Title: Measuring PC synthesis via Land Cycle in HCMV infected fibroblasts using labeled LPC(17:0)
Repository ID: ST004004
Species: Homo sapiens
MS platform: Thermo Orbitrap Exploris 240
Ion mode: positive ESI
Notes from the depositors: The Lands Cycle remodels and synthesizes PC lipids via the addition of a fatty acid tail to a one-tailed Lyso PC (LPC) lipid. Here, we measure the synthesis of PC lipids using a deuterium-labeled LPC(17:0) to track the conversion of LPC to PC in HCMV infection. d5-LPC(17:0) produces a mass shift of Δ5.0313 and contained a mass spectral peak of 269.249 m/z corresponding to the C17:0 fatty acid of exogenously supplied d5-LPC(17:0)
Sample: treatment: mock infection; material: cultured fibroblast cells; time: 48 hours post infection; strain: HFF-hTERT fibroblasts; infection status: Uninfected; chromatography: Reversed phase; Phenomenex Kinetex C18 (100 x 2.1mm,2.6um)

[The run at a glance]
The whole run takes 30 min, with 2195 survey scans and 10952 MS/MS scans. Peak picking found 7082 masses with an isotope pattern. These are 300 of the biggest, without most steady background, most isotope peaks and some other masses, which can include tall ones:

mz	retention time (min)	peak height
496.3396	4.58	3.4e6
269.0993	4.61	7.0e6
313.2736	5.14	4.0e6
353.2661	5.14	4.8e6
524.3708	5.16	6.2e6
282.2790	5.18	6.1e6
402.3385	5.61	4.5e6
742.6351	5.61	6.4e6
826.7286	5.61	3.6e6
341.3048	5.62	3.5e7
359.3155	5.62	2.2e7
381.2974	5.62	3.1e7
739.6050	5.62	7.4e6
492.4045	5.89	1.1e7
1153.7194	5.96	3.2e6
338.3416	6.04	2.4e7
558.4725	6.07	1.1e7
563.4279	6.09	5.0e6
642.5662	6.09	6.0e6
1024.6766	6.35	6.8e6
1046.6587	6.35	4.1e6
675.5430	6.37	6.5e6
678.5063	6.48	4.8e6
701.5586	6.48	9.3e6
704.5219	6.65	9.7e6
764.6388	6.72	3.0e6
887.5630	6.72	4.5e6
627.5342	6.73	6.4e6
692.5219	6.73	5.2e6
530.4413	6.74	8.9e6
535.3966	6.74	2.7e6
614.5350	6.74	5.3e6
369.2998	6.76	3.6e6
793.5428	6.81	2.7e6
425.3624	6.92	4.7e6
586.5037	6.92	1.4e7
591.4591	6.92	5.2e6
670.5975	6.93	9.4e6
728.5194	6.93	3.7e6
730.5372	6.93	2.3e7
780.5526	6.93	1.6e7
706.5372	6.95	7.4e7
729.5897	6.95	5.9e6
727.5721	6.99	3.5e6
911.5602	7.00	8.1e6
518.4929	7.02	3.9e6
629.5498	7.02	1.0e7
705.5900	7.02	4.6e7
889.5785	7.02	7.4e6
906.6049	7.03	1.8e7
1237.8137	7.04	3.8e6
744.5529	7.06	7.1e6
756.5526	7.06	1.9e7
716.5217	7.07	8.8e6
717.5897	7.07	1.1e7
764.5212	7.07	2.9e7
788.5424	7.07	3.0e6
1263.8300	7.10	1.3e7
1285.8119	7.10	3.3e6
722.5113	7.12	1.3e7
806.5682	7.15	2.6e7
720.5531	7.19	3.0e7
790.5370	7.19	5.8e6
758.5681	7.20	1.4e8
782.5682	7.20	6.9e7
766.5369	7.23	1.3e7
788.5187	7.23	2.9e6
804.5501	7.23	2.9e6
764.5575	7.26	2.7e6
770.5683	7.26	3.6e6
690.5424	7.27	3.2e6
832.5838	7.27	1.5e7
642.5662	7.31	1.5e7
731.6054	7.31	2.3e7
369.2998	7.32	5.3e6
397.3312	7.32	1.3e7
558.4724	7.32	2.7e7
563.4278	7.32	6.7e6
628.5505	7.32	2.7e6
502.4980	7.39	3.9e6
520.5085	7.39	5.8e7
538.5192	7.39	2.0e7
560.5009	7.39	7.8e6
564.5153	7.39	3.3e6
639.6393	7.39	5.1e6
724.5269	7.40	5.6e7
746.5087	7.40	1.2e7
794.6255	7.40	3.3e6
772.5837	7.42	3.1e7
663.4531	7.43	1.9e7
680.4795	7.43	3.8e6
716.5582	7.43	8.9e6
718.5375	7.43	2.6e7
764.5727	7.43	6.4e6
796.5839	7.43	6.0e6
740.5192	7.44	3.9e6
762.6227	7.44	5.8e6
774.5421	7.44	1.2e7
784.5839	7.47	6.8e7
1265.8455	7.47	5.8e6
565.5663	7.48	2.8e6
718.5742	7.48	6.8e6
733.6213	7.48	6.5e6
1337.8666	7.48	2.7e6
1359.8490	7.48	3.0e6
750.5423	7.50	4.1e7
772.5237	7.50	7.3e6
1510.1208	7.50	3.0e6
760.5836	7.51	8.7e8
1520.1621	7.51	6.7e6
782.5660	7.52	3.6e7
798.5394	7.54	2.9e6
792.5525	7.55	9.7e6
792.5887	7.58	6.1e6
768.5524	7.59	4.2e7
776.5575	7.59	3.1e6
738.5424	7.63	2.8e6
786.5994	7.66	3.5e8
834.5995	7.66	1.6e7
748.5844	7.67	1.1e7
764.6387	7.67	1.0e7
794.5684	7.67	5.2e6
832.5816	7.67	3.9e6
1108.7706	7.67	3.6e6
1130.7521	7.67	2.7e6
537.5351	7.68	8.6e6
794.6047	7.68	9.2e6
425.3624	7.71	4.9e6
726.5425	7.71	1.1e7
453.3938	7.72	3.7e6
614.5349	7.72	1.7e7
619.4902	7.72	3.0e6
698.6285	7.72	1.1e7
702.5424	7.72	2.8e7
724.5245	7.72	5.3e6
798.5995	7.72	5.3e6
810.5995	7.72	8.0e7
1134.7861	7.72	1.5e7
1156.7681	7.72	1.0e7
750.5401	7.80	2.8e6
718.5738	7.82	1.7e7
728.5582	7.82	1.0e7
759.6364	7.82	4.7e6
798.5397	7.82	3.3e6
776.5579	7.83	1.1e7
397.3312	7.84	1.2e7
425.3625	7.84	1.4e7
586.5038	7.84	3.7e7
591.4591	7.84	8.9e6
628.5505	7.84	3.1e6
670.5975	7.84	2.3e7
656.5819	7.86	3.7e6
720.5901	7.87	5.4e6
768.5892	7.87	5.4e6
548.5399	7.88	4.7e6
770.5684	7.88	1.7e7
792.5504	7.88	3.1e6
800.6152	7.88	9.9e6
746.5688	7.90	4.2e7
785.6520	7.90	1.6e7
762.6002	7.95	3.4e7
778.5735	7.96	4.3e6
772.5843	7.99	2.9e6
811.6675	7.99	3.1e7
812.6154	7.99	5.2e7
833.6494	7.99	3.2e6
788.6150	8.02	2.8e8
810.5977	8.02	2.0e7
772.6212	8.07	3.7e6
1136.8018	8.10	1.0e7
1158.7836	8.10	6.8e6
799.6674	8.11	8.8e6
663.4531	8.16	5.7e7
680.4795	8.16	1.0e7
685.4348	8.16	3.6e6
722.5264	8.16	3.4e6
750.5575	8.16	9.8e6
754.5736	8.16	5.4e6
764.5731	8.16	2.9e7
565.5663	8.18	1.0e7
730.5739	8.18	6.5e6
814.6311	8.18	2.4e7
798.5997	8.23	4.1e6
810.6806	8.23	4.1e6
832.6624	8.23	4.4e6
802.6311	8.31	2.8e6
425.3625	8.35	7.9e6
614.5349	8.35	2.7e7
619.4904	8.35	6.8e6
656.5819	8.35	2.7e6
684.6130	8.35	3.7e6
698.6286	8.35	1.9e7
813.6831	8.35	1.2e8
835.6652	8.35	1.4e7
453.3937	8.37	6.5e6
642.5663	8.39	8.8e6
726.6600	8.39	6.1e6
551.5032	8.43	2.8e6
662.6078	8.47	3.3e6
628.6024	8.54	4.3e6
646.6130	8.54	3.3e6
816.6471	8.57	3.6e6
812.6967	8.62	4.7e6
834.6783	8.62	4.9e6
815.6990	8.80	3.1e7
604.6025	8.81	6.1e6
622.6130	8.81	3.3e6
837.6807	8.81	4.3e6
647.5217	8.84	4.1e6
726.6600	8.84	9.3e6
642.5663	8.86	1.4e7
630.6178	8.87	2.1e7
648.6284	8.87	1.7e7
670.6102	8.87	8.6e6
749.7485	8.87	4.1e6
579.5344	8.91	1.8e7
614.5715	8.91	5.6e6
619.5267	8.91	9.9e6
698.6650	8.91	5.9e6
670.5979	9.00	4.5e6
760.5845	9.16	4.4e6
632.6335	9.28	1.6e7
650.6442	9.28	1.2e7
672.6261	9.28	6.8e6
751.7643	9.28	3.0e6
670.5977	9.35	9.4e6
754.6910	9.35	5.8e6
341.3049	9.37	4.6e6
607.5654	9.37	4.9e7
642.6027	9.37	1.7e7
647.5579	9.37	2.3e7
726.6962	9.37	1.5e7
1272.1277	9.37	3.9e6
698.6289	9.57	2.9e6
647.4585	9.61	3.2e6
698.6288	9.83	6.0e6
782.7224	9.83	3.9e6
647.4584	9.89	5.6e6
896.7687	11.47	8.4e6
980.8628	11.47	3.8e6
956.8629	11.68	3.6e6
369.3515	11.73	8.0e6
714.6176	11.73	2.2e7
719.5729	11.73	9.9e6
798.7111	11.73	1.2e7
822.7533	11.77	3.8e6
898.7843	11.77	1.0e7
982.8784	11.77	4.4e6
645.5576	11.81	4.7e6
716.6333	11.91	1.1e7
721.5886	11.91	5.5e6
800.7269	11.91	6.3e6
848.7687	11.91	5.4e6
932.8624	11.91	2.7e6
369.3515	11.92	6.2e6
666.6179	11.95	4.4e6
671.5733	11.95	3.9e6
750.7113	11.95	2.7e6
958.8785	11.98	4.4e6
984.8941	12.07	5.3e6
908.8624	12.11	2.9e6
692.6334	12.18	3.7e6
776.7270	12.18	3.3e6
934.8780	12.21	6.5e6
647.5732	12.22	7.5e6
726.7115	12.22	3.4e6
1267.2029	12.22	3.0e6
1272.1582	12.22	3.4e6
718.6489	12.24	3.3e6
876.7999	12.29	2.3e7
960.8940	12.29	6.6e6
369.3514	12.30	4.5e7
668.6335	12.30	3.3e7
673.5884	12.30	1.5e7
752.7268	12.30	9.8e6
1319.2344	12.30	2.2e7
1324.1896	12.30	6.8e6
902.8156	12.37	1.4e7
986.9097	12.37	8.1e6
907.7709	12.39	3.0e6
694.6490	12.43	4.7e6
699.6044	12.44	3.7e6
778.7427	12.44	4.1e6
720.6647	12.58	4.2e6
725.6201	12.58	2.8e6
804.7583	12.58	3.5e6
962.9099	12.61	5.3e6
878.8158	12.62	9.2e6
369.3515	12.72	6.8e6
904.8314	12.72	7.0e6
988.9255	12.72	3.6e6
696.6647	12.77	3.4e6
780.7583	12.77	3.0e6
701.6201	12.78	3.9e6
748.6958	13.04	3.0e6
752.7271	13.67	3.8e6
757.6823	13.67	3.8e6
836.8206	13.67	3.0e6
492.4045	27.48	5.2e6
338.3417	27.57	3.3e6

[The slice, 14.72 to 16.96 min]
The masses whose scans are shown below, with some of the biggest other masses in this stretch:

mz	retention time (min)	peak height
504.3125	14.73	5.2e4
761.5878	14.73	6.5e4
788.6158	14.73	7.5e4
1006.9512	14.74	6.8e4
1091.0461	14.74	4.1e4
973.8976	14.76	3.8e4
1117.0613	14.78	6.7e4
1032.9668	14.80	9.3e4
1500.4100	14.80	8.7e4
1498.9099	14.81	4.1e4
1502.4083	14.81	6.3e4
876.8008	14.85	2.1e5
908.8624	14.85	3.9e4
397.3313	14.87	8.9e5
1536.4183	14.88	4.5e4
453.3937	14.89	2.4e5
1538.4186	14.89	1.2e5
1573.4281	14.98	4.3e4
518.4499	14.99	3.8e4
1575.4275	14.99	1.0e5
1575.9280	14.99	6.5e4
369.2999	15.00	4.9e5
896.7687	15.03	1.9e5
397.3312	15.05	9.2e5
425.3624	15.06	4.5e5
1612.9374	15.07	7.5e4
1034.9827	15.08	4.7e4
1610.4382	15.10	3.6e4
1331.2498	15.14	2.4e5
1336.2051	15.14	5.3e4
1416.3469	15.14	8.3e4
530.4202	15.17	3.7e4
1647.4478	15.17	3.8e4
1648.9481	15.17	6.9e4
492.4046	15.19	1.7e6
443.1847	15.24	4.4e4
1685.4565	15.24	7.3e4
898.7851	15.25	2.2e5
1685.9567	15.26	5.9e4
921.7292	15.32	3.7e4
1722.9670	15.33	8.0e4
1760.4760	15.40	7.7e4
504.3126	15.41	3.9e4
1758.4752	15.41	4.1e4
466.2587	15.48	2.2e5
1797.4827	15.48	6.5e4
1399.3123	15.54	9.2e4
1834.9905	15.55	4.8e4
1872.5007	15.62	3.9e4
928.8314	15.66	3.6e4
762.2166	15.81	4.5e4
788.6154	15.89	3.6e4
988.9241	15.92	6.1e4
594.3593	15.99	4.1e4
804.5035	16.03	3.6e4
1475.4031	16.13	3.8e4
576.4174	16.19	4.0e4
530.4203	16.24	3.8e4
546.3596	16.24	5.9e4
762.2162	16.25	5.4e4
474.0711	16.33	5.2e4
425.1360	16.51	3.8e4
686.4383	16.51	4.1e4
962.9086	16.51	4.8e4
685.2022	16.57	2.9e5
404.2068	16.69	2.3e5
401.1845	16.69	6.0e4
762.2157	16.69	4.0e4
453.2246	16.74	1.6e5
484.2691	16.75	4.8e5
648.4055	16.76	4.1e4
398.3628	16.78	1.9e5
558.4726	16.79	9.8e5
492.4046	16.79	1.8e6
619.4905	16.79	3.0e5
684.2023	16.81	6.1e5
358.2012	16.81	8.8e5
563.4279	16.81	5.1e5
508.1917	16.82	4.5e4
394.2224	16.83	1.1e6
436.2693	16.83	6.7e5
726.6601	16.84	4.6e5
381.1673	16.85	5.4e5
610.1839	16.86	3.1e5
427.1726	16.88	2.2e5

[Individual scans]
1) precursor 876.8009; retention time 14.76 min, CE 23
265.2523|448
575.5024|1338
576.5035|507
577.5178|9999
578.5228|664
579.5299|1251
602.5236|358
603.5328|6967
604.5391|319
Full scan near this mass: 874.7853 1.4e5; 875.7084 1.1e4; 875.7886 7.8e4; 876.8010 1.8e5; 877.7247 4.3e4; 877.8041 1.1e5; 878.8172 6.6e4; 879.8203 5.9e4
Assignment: Lipid: TG 52:2 (C55H102O6, [M+NH4]+).
Peak assignments: 603.5328 = C39H71O4+ | 577.5178 = C37H69O4+ | 575.5024 = C37H67O4+ | 265.2523 = C18H33O+

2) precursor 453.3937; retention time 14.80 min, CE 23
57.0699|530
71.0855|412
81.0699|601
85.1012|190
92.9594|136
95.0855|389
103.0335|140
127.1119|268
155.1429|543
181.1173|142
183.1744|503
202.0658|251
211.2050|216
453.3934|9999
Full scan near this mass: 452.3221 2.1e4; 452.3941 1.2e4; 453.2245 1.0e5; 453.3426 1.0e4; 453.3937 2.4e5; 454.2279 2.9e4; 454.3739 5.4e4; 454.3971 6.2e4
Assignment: The ion is C28H53O4+. Possibly formed in the source. Estimated probability 0.94.
Peak assignments: 453.3934 = C28H53O4+ (precursor) | 211.2050 = C14H27O+ | 183.1744 = C12H23O+ | 155.1429 = C10H19O+ | 127.1119 = C8H15O+ | 95.0855 = C7H11+ | 85.1012 = C6H13+ | 81.0699 = C6H9+ | 71.0855 = C5H11+ | 57.0699 = C4H9+

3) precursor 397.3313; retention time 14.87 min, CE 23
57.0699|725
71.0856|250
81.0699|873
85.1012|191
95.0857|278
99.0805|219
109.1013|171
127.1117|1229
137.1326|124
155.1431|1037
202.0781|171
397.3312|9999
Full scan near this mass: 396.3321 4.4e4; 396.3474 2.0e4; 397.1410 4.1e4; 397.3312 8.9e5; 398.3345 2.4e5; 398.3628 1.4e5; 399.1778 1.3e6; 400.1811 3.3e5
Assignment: The ion is C24H45O4+. Estimated probability 0.99. Class: Fatty Acyls. Possibly formed in the source.
Peak assignments: 397.3312 = C24H45O4+ (precursor) | 155.1431 = C10H19O+ | 137.1326 = C10H17+ | 127.1117 = C8H15O+ | 109.1013 = C8H13+ | 99.0805 = C6H11O+ | 95.0857 = C7H11+ | 85.1012 = C6H13+ | 81.0699 = C6H9+ | 71.0856 = C5H11+ | 57.0699 = C4H9+

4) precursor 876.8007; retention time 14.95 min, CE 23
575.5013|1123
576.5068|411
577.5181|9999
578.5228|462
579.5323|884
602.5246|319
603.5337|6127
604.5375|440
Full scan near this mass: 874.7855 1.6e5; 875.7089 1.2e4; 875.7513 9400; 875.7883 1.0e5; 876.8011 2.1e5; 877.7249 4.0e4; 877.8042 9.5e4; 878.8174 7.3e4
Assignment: Level 3: TG 52:2 | C55H102O6 | [M+NH4]+.
Peak assignments: 603.5337 = C39H71O4+ | 577.5181 = C37H69O4+ | 575.5013 = C37H67O4+

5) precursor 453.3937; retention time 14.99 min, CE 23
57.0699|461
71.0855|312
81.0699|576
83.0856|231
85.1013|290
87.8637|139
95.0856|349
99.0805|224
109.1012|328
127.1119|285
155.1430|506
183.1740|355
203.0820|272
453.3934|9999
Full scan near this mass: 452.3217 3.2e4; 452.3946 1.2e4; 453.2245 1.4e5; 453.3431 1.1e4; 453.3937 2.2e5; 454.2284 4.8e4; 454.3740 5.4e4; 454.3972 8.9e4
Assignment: Tentative composition C28H53O4+. Possibly formed in the source. Estimated probability 0.64.
Peak assignments: 453.3934 = C28H53O4+ (precursor) | 183.1740 = C12H23O+ | 155.1430 = C10H19O+ | 127.1119 = C8H15O+ | 109.1012 = C8H13+ | 99.0805 = C6H11O+ | 95.0856 = C7H11+ | 85.1013 = C6H13+ | 83.0856 = C6H11+ | 81.0699 = C6H9+ | 71.0855 = C5H11+ | 57.0699 = C4H9+

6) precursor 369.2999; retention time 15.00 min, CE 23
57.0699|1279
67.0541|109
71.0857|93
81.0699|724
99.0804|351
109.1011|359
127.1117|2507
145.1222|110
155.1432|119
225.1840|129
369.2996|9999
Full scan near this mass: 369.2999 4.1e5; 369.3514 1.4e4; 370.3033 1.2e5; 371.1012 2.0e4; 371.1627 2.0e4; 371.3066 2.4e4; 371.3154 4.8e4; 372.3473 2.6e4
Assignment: Tentative composition C22H41O4+.
Peak assignments: 369.2996 = C22H41O4+ (precursor) | 225.1840 = C14H25O2+ (C8H16O2 lost) | 155.1432 = C10H19O+ | 145.1222 = C8H17O2+ | 127.1117 = C8H15O+ | 109.1011 = C8H13+ | 99.0804 = C6H11O+ | 81.0699 = C6H9+ | 67.0541 = C5H7+ | 57.0699 = C4H9+

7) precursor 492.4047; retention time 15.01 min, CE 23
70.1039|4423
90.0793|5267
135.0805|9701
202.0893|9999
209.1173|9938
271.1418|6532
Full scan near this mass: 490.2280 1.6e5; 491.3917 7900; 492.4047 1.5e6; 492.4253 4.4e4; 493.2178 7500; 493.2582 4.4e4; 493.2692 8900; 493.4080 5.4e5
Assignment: Tentative composition C30H54NO4+. A better scan would help confirm this.

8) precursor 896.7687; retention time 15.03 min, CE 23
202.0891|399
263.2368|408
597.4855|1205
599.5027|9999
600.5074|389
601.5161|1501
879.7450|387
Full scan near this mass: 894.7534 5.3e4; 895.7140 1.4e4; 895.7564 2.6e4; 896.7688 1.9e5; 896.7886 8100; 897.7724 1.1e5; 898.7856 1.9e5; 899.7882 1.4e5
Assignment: triacylglycerol; TG 54:6; C57H98O6; [M+NH4]+. Sum composition; the individual chains are not resolved.
Peak assignments: 599.5027 = C39H67O4+ | 263.2368 = C18H31O+

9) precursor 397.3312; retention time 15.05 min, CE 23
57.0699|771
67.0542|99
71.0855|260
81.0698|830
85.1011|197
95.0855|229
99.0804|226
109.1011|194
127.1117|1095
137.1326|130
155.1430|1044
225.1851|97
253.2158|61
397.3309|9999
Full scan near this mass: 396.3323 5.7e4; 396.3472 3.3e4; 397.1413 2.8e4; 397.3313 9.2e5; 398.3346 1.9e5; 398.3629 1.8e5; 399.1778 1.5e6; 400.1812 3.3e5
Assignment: The ion is C24H45O4+. Estimated probability 0.99. Class: Fatty Acyls. Possibly formed in the source.
Peak assignments: 397.3309 = C24H45O4+ (precursor) | 253.2158 = C16H29O2+ (C8H16O2 lost) | 225.1851 = C14H25O2+ (C10H20O2 lost) | 155.1430 = C10H19O+ | 137.1326 = C10H17+ | 127.1117 = C8H15O+ | 109.1011 = C8H13+ | 99.0804 = C6H11O+ | 95.0855 = C7H11+ | 85.1011 = C6H13+ | 81.0698 = C6H9+ | 71.0855 = C5H11+ | 67.0542 = C5H7+ | 57.0699 = C4H9+

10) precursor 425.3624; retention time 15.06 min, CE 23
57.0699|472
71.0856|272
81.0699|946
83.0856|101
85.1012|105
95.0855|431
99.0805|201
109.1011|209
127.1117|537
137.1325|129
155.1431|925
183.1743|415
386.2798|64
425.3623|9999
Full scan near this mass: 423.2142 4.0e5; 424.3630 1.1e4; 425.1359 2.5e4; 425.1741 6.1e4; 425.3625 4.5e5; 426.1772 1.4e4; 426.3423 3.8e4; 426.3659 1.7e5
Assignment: The ion is C26H49O4+. Possibly formed in the source. Estimated probability 1.00.
Peak assignments: 425.3623 = C26H49O4+ (precursor) | 183.1743 = C12H23O+ | 155.1431 = C10H19O+ | 137.1325 = C10H17+ | 127.1117 = C8H15O+ | 109.1011 = C8H13+ | 99.0805 = C6H11O+ | 95.0855 = C7H11+ | 85.1012 = C6H13+ | 83.0856 = C6H11+ | 81.0699 = C6H9+ | 71.0856 = C5H11+ | 57.0699 = C4H9+

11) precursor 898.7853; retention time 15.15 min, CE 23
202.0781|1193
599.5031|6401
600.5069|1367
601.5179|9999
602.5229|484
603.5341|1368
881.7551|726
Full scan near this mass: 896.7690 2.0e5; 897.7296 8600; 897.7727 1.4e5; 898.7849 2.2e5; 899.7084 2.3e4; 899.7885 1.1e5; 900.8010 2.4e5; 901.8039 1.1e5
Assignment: Level 3: TG 54:5 | C57H100O6 | [M+NH4]+. Sum composition; the individual chains are not resolved.
Peak assignments: 603.5341 = C39H71O4+ | 601.5179 = C39H69O4+ | 599.5031 = C39H67O4+ | 202.0781 = C16H10+•

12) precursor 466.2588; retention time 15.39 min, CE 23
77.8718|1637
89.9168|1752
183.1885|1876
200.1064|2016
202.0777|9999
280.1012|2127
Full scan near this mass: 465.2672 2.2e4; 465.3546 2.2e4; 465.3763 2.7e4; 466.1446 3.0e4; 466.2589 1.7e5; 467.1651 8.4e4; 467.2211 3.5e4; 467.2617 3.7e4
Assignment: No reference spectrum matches. Tentative formulas, best first: C28H36NO5+ 0.36.

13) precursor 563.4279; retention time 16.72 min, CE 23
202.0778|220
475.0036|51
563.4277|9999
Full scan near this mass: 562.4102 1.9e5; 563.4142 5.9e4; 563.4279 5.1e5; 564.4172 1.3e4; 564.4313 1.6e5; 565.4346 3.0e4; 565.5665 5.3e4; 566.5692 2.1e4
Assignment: The ion is C32H60NaO6+. This ion alone may not settle the call.

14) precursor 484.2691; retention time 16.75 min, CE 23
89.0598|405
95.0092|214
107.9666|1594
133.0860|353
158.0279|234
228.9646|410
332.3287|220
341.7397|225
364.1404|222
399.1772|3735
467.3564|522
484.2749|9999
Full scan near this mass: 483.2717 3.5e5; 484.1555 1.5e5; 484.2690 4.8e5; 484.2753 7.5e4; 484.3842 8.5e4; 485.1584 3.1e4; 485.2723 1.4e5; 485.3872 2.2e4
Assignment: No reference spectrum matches. Formula: undetermined.

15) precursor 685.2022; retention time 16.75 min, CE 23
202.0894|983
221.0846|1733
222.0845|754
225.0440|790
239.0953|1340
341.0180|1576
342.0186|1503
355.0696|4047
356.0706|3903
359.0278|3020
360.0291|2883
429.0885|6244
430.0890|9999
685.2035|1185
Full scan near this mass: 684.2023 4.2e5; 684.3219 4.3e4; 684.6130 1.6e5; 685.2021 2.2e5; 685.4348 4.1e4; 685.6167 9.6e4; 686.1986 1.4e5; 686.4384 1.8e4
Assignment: Likely siloxane background ion. Estimated probability 0.95. The spectrum may be mixed.

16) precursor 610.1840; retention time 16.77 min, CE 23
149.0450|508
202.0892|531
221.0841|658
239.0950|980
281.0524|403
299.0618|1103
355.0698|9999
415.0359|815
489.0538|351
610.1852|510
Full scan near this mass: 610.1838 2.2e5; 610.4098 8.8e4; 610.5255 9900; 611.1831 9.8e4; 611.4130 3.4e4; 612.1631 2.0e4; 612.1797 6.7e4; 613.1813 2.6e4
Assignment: Likely siloxane background ion. Estimated probability 0.95.

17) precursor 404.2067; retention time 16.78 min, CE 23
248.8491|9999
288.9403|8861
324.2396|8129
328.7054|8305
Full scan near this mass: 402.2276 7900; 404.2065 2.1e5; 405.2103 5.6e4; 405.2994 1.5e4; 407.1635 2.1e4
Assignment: Tentative composition C22H30NO6+. A better scan would help confirm this. Much of the strong signal is not assigned to this ion.

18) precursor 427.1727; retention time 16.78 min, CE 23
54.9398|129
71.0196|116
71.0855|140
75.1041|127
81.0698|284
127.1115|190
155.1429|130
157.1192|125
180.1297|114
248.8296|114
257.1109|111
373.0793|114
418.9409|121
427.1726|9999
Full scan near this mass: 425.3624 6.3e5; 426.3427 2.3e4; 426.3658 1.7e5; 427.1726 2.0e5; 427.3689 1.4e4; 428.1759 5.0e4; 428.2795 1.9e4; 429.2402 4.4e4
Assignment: Tentative composition C22H28NaO7+. This ion alone may not settle the call.

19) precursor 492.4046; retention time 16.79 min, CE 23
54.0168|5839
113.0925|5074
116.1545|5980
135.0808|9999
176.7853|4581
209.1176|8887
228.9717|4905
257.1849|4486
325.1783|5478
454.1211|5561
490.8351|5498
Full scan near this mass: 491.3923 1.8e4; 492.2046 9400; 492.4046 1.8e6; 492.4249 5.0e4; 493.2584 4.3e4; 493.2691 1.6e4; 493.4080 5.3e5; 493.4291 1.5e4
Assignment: Tentative composition C30H54NO4+. Much of the strong signal is not assigned to this ion.

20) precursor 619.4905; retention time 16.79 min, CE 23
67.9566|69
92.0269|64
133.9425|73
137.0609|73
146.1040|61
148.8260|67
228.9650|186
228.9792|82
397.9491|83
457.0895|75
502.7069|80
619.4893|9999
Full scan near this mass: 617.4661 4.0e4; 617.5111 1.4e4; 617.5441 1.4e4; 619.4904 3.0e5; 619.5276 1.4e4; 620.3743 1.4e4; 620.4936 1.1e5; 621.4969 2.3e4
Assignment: Tentative composition C36H68NaO6+. This ion alone may not settle the call.

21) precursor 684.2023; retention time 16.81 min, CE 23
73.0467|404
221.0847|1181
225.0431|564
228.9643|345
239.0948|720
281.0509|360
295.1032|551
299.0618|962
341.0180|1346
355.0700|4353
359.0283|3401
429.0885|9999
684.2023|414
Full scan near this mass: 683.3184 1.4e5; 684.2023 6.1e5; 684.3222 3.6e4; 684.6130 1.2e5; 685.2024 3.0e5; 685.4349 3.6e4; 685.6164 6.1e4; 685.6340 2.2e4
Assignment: Likely siloxane background ion. Estimated probability 0.95.

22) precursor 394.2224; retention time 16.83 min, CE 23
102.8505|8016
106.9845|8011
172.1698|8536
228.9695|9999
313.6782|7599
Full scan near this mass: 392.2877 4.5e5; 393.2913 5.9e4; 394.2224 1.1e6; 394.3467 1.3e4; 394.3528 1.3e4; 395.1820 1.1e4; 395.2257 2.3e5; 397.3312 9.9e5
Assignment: Tentative composition C21H32NO6+. A better scan would help confirm this.

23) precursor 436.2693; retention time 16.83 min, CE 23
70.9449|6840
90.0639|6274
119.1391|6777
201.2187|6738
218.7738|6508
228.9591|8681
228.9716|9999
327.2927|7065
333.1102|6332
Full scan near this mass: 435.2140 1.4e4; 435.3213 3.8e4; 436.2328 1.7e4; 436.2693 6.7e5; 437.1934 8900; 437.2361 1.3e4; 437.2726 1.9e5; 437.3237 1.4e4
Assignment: Tentative composition C24H38NO6+. A better scan would help confirm this. Much of the strong signal is not assigned to this ion.

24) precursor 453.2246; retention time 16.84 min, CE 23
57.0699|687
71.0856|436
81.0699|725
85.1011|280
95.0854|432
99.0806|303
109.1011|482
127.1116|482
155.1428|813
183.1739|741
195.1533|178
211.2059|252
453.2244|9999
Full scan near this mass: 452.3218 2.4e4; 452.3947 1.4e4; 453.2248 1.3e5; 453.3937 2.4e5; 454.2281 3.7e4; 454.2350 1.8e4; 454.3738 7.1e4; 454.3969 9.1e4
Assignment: Tentative composition C25H34NaO6+. A better scan would help confirm this. Estimated probability 0.70. The spectrum may be mixed.
Peak assignments: 453.2244 = C25H34NaO6+ (precursor) | 211.2059 = C14H27O+ | 183.1739 = C12H23O+ | 155.1428 = C10H19O+ | 127.1116 = C8H15O+ | 109.1011 = C8H13+ | 99.0806 = C6H11O+ | 95.0854 = C7H11+ | 85.1011 = C6H13+ | 81.0699 = C6H9+ | 71.0856 = C5H11+ | 57.0699 = C4H9+

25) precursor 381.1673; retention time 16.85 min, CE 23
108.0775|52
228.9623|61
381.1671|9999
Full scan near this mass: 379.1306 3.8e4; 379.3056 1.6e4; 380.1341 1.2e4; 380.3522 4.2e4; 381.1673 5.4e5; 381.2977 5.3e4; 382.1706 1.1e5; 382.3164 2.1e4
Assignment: Tentative composition C21H26NaO5+. This ion alone may not settle the call.

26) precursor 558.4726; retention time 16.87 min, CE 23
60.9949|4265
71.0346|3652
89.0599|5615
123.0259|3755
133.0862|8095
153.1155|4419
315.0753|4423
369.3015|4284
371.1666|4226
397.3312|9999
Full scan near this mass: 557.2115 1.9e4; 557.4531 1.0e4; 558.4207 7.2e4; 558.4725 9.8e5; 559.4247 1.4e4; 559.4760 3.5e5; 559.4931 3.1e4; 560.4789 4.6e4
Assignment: Tentative composition C32H64NO6+. Estimated probability 0.74.
Peak assignments: 397.3312 = C24H45O4+ (C8H19NO2 lost)

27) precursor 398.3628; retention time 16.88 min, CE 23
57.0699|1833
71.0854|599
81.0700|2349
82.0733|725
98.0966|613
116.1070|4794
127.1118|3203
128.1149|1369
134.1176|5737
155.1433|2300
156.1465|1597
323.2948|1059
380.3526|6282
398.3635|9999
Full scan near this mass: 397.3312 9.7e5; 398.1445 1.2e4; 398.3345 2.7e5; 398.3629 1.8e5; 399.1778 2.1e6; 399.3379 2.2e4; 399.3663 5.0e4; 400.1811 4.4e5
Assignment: Tentatively the lipid FA 18:1 amide of diisopropanolamine (C24H47NO3, [M+H]+). Estimated probability 0.58. The spectrum may be mixed.
Peak assignments: 398.3635 = C24H48NO3+ (precursor) | 380.3526 = C24H46NO2+ (H2O lost) | 323.2948 = C21H39O2+ (C3H9NO lost) | 155.1433 = C10H19O+ | 134.1176 = C6H16NO2+ | 127.1118 = C8H15O+ | 116.1070 = C6H14NO+ | 98.0966 = C6H12N+ | 81.0700 = C6H9+ | 71.0854 = C5H11+ | 57.0699 = C4H9+

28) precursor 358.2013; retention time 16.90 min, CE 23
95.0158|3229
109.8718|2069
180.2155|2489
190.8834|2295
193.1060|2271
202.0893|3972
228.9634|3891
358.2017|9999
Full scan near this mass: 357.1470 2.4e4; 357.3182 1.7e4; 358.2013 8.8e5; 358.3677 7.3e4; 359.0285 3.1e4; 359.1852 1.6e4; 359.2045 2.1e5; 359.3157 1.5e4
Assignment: Tentative composition C21H28NO4+. A better scan would help confirm this.

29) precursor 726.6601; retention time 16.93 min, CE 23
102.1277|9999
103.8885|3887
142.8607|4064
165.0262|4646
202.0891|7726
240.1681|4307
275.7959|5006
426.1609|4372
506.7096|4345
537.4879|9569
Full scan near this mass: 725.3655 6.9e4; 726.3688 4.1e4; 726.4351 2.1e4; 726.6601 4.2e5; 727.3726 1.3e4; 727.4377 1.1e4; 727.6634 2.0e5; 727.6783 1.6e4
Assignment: The ion is C44H88NO6+.

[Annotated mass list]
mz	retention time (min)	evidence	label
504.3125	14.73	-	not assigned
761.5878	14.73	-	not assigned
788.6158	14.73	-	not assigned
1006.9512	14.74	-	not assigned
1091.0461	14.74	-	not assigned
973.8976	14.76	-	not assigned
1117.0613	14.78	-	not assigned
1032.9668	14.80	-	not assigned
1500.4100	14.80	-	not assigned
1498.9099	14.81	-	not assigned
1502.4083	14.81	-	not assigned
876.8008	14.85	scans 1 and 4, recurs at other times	TG 52:2, C55H102O6 [M+NH4]+ (perhaps background, or a peak's tail)
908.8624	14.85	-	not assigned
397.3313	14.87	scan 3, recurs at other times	C24H45O4+ (perhaps background, or a peak's tail)
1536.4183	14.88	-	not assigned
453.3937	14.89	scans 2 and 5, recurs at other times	C28H53O4+ (perhaps background, or a peak's tail)
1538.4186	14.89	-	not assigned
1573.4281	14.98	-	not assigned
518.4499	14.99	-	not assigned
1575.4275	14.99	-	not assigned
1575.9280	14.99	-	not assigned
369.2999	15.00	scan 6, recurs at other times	tentatively C22H41O4+ (perhaps background, or a peak's tail)
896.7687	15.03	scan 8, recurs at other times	TG 54:6, C57H98O6 [M+NH4]+ (perhaps background, or a peak's tail)
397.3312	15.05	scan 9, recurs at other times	C24H45O4+ (perhaps background, or a peak's tail)
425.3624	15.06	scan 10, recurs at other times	C26H49O4+ (perhaps background, or a peak's tail)
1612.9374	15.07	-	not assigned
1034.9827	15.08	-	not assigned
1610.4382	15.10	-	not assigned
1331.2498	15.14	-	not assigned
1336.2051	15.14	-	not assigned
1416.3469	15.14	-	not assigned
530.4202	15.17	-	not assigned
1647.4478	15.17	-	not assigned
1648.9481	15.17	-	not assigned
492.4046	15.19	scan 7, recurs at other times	tentatively C30H54NO4+ (perhaps background, or a peak's tail)
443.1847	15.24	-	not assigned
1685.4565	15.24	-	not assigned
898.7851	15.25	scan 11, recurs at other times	TG 54:5, C57H100O6 [M+NH4]+ (perhaps background, or a peak's tail)
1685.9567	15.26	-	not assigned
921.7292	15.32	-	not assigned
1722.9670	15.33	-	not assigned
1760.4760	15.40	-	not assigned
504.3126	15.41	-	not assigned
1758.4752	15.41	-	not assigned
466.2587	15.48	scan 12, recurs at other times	not assigned (perhaps background, or a peak's tail)
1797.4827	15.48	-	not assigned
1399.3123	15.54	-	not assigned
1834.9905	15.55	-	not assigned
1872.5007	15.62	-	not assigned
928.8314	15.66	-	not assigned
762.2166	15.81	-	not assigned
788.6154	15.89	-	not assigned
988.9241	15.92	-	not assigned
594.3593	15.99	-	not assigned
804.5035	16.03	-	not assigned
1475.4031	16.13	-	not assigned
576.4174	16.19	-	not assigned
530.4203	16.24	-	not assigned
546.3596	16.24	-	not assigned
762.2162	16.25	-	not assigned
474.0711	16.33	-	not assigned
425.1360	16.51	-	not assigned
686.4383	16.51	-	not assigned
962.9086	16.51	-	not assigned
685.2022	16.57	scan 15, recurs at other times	probably a siloxane background ion (perhaps background, or a peak's tail)
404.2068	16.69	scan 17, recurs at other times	tentatively C22H30NO6+ (the spectrum may be mixed) (perhaps background, or a peak's tail)
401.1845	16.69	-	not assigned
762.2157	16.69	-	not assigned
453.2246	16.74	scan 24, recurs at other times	tentatively C25H34NaO6+ (the spectrum may be mixed) (perhaps background, or a peak's tail)
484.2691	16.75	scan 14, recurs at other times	not assigned (perhaps background, or a peak's tail)
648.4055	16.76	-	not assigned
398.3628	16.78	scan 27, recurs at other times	tentatively FA 18:1 amide of diisopropanolamine, C24H47NO3 [M+H]+ (the spectrum may be mixed), usually a lab contaminant (perhaps background, or a peak's tail)
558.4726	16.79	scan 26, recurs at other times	tentatively C32H64NO6+ (perhaps background, or a peak's tail)
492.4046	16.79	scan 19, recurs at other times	tentatively C30H54NO4+ (the spectrum may be mixed) (perhaps background, or a peak's tail)
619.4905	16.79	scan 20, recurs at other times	tentatively C36H68NaO6+ (perhaps background, or a peak's tail)
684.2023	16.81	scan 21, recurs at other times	probably a siloxane background ion (perhaps background, or a peak's tail)
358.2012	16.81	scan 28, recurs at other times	tentatively C21H28NO4+ (perhaps background, or a peak's tail)
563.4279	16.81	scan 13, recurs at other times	probably C32H60NaO6+ (perhaps background, or a peak's tail)
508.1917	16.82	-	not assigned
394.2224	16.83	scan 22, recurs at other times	tentatively C21H32NO6+ (perhaps background, or a peak's tail)
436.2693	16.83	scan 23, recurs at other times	tentatively C24H38NO6+ (the spectrum may be mixed) (perhaps background, or a peak's tail)
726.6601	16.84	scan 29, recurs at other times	probably C44H88NO6+ (perhaps background, or a peak's tail)
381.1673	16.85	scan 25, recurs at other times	tentatively C21H26NaO5+ (perhaps background, or a peak's tail)
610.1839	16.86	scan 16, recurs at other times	probably a siloxane background ion (perhaps background, or a peak's tail)
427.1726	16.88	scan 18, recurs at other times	tentatively C22H28NaO7+ (perhaps background, or a peak's tail)